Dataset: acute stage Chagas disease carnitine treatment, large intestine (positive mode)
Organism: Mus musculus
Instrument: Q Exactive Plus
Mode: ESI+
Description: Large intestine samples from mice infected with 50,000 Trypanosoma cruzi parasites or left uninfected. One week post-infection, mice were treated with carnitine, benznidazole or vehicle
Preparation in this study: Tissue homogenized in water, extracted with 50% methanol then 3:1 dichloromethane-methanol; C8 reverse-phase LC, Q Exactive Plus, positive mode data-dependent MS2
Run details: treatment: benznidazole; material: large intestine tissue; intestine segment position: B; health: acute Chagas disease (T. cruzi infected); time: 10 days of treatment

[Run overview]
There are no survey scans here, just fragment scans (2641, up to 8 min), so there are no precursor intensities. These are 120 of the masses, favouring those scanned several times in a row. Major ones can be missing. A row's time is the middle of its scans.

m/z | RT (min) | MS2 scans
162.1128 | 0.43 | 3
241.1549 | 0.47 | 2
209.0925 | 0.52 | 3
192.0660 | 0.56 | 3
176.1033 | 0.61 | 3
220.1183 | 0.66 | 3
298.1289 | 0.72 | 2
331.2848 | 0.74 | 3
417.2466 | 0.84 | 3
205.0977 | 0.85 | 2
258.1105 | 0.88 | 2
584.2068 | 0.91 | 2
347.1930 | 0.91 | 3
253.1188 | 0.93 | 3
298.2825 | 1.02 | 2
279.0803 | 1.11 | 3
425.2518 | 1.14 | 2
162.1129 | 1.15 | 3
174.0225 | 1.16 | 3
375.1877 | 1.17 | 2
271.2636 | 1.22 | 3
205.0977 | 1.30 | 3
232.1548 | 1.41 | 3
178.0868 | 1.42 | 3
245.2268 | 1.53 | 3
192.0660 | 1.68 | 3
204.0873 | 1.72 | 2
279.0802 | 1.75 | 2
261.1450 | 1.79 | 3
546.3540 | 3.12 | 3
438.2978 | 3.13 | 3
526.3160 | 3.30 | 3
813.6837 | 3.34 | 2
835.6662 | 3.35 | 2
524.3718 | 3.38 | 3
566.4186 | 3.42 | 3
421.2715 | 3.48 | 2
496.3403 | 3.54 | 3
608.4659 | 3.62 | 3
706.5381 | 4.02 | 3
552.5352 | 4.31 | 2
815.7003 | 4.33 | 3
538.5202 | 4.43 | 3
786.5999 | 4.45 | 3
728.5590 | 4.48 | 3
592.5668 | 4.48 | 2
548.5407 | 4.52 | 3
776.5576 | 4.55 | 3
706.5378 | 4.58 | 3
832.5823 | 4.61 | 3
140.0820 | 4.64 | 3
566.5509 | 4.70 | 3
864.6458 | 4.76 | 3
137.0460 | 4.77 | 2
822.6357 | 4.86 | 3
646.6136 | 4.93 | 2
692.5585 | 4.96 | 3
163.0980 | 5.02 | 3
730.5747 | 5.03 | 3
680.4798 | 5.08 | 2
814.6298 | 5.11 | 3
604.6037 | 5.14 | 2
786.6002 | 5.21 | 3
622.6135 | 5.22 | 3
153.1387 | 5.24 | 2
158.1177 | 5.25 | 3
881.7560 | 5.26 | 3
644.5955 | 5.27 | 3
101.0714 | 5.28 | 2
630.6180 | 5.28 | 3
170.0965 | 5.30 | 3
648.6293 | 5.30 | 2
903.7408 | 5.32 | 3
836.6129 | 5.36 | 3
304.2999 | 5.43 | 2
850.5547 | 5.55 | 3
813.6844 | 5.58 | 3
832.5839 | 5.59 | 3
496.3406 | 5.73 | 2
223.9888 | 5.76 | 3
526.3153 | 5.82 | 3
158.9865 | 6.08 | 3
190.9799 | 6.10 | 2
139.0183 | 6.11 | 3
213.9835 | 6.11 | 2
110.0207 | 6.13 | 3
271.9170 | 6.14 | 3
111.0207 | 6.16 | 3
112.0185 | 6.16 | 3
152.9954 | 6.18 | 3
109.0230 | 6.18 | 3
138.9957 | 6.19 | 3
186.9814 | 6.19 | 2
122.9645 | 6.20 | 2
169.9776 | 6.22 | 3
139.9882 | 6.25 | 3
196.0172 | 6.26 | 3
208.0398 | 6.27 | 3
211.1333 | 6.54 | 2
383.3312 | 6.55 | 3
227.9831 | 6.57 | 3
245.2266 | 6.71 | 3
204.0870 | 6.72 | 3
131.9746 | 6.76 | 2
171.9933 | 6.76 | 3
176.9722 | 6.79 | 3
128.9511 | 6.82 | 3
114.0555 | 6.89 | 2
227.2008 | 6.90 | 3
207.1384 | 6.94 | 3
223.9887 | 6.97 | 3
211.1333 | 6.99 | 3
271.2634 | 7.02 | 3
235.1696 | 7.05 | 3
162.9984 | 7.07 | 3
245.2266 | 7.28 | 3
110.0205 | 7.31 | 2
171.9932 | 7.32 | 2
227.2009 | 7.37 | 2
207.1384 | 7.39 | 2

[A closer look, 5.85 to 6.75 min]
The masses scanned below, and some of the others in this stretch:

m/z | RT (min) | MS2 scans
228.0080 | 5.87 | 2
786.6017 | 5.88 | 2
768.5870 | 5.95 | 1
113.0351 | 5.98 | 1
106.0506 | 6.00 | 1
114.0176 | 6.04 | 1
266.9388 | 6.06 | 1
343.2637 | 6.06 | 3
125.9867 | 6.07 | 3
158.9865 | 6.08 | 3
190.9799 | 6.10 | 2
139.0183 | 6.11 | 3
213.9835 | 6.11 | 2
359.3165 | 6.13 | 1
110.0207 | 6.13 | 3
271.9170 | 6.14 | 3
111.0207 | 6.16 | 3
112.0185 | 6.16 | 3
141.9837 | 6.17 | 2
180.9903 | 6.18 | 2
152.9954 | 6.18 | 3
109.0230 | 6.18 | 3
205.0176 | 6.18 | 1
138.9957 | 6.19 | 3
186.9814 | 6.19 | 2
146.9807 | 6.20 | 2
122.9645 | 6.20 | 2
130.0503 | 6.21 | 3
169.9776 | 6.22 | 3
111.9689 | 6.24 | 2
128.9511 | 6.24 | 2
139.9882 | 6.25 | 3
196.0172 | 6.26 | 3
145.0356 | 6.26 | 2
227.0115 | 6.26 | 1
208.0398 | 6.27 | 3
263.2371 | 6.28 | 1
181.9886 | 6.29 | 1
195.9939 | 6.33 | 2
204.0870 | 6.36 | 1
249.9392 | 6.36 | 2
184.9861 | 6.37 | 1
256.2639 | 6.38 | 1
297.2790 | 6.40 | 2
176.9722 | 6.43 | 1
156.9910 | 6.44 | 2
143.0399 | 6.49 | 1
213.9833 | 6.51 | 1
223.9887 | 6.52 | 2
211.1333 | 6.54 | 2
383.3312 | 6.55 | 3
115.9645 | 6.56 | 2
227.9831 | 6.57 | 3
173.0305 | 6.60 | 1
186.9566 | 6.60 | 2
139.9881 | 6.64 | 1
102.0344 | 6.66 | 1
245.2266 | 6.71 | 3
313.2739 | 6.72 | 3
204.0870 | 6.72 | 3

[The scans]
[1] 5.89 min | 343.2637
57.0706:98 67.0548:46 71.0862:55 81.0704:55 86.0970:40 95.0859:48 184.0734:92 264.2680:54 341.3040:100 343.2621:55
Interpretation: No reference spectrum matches. No confident formula. Low-mass fragments fit 95.0859 C7H11+, 86.0970 C5H12N+, 81.0704 C6H9+, 71.0862 C5H11+, 67.0548 C5H7+, 57.0706 C4H9+.

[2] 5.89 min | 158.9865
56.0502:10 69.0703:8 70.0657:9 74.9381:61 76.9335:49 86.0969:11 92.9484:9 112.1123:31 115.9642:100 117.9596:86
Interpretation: Reads as inorganic or metal-containing ion. (p = 0.80)

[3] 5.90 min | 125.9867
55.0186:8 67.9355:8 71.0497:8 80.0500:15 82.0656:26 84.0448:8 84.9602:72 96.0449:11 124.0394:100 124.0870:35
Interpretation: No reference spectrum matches. No confident formula.

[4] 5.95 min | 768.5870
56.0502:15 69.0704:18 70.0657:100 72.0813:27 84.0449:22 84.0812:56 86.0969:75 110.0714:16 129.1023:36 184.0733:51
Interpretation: Best ion formula, uncertain: C44H83NO7P+. This scan alone may not settle the call. (p = 0.72).
Annotated peaks: 56.0502: C3H6N+; 69.0704: C5H9+; 70.0657: C4H8N+; 72.0813: C4H10N+; 84.0449: C4H6NO+; 84.0812: C5H10N+; 86.0969: C5H12N+; 184.0733: C5H15NO4P+

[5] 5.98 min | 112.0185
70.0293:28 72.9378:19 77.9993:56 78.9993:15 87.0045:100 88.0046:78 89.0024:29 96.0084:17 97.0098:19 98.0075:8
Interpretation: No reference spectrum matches. No confident formula.

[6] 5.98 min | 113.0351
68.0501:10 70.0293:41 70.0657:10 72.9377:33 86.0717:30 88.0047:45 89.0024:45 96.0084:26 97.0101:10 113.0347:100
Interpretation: The ion is C4H5N2O2+.

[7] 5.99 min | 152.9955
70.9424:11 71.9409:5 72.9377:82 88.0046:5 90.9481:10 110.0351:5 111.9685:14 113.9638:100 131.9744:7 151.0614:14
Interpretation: Reads as inorganic or metal-containing ion. (p = 0.80)

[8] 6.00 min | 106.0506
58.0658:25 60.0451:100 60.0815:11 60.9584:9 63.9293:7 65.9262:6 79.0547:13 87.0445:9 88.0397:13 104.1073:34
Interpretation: [M+H]+ of C3H7NO3; best candidate, uncertain: SERINE, NC(CO)C(=O)O. (p = 0.60).
Annotated peaks: 60.0451: C2H6NO+ (CH2O2 lost); 88.0397: C3H6NO2+ (H2O lost)
Candidates for C3H7NO3 [M+H]+, with the chance of each: SERINE, NC(CO)C(=O)O, p=0.60; none of these, p=0.40

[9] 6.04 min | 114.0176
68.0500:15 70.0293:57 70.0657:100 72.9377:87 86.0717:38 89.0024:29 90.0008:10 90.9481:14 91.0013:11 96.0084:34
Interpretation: Reads as inorganic or metal-containing ion. This scan alone may not settle the call. (p = 0.78)

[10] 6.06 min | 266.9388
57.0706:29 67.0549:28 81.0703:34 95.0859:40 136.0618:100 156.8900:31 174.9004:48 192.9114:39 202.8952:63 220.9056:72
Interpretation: Reads as inorganic or metal-containing ion. This scan alone may not settle the call. (p = 0.78)

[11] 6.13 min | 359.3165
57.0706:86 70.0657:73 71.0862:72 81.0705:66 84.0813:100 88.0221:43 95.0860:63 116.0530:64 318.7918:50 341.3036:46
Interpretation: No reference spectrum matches. No confident formula. Low-mass fragments fit 95.0860 C7H11+, 84.0813 C5H10N+, 81.0705 C6H9+, 71.0862 C5H11+, 70.0657 C4H8N+, 57.0706 C4H9+.

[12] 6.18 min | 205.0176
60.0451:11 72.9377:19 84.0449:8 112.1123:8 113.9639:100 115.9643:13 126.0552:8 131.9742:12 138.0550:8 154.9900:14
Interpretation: Probably not a sample metabolite as such: iron adduct ion, FeC7H9N4+. (p = 0.94)

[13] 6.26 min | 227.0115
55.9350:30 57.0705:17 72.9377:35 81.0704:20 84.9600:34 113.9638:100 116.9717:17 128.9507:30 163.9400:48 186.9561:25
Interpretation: Reads as inorganic or metal-containing ion. (p = 0.65)

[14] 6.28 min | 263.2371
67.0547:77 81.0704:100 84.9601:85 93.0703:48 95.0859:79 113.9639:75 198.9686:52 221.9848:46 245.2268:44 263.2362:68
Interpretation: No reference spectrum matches. No confident formula. Neutral losses: H2O to 245.2268. Low-mass fragments fit 95.0859 C7H11+, 93.0703 C7H9+, 81.0704 C6H9+, 67.0547 C5H7+.

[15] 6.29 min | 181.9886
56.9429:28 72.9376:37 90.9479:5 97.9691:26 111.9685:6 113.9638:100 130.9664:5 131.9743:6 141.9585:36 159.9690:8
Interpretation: Reads as inorganic or metal-containing ion. (p = 0.80)

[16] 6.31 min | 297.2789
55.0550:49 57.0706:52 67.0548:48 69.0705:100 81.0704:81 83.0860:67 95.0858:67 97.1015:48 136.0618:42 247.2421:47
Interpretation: Tentatively the lipid FA 18:1 methyl ester (C19H36O2, [M+H]+). (p = 0.62).
Annotated peaks: 55.0550: C4H7+; 57.0706: C4H9+; 67.0548: C5H7+; 69.0705: C5H9+; 81.0704: C6H9+; 83.0860: C6H11+; 95.0858: C7H11+; 97.1015: C7H13+; 247.2421: C18H31+

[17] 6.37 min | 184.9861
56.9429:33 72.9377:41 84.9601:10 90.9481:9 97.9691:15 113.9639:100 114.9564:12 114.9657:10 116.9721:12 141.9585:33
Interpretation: Reads as inorganic or metal-containing ion. (p = 0.80)

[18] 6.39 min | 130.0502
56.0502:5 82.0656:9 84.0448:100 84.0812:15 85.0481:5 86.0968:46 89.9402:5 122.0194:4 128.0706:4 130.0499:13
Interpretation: Likely Pyroglutamic acid, O=C1CCC(C(=O)O)N1 or a close isomer (C5H7NO3, [M+H]+). (p = 0.78). Likely class: Carboxylic acids and derivatives.
Annotated peaks: 56.0502: C3H6N+ (C2H2O3 lost); 84.0448: C4H6NO+ (CH2O2 lost); 130.0499: C5H8NO3+ (precursor)
Candidates for C5H7NO3 [M+H]+, with the chance of each: Pyroglutamic acid, O=C1CCC(C(=O)O)N1, p=0.44; 4-hydroxy-2,3-dihydro-1H-pyrrole-2-carboxylic acid, O=C(O)C1CC(O)=CN1, p=0.03; none of these, p=0.53

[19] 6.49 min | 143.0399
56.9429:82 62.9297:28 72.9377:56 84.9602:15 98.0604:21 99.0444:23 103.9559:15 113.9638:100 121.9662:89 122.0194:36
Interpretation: Reads as inorganic or metal-containing ion. (p = 0.80)

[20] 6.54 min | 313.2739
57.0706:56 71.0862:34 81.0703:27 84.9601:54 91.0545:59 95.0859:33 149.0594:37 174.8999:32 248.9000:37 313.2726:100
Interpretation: Tentatively the lipid MG 16:0 (C19H38O4, [M+H-H2O]+). (p = 0.54).
Annotated peaks: 57.0706: C4H9+; 71.0862: C5H11+; 81.0703: C6H9+; 91.0545: C7H7+; 95.0859: C7H11+; 313.2726: C19H37O3+ (precursor)

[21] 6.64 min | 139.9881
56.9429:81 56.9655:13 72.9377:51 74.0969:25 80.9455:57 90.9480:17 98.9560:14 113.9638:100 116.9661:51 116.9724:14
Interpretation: Reads as inorganic or metal-containing ion. (p = 0.80)

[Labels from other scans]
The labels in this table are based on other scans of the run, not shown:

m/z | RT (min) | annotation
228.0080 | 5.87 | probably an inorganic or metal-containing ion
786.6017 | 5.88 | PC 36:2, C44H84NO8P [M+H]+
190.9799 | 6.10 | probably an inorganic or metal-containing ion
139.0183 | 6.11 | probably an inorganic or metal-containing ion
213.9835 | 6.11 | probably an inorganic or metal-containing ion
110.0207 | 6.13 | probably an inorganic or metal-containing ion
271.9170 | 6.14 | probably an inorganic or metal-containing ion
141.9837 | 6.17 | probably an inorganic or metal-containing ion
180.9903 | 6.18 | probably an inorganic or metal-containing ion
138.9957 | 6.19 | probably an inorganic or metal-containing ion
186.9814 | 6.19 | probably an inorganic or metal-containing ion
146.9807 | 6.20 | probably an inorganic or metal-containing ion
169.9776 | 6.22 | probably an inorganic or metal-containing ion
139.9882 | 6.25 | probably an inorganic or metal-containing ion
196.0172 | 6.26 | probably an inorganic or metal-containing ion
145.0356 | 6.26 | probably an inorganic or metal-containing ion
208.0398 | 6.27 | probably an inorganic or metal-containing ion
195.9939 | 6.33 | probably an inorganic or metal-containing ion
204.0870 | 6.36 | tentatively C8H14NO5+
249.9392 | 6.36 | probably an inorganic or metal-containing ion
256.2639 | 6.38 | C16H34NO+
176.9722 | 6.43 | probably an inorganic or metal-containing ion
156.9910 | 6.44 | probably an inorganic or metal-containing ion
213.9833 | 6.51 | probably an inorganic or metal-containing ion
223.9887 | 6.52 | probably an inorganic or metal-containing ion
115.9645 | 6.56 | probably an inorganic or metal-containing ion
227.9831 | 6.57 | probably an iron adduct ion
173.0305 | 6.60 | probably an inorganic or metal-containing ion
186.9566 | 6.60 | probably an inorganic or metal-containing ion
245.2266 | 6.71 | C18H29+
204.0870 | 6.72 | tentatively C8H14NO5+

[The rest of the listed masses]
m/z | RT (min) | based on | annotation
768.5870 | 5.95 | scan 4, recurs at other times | tentatively C44H83NO7P+ (perhaps background, or a peak's tail)
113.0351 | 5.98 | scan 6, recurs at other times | probably C4H5N2O2+ (perhaps background, or a peak's tail)
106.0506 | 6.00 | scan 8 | tentatively SERINE, C3H7NO3 [M+H]+
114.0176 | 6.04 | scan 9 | probably an inorganic or metal-containing ion
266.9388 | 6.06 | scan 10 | probably an inorganic or metal-containing ion
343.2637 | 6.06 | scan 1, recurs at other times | unassigned (perhaps background, or a peak's tail)
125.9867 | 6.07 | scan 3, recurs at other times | unassigned (perhaps background, or a peak's tail)
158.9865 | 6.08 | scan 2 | probably an inorganic or metal-containing ion
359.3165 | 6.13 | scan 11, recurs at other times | unassigned (perhaps background, or a peak's tail)
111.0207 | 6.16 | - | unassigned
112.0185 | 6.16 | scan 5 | unassigned
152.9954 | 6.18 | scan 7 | probably an inorganic or metal-containing ion
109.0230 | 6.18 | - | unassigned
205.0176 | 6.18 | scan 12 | probably an iron adduct ion
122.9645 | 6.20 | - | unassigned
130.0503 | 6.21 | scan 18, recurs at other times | likely Pyroglutamic acid or an isomer, C5H7NO3 [M+H]+ (perhaps background, or a peak's tail)
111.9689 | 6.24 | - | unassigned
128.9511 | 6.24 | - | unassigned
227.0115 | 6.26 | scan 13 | probably an inorganic or metal-containing ion
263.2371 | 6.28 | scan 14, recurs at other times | unassigned (perhaps background, or a peak's tail)
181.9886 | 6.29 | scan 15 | probably an inorganic or metal-containing ion
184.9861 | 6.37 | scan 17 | probably an inorganic or metal-containing ion
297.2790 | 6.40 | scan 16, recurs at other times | tentatively FA 18:1 methyl ester, C19H36O2 [M+H]+ (perhaps background, or a peak's tail)
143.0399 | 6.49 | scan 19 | probably an inorganic or metal-containing ion
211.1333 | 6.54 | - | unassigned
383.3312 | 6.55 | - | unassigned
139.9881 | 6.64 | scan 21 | probably an inorganic or metal-containing ion
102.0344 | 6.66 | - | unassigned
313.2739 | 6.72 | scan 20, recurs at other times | tentatively MG 16:0, C19H38O4 [M+H-H2O]+ (perhaps background, or a peak's tail)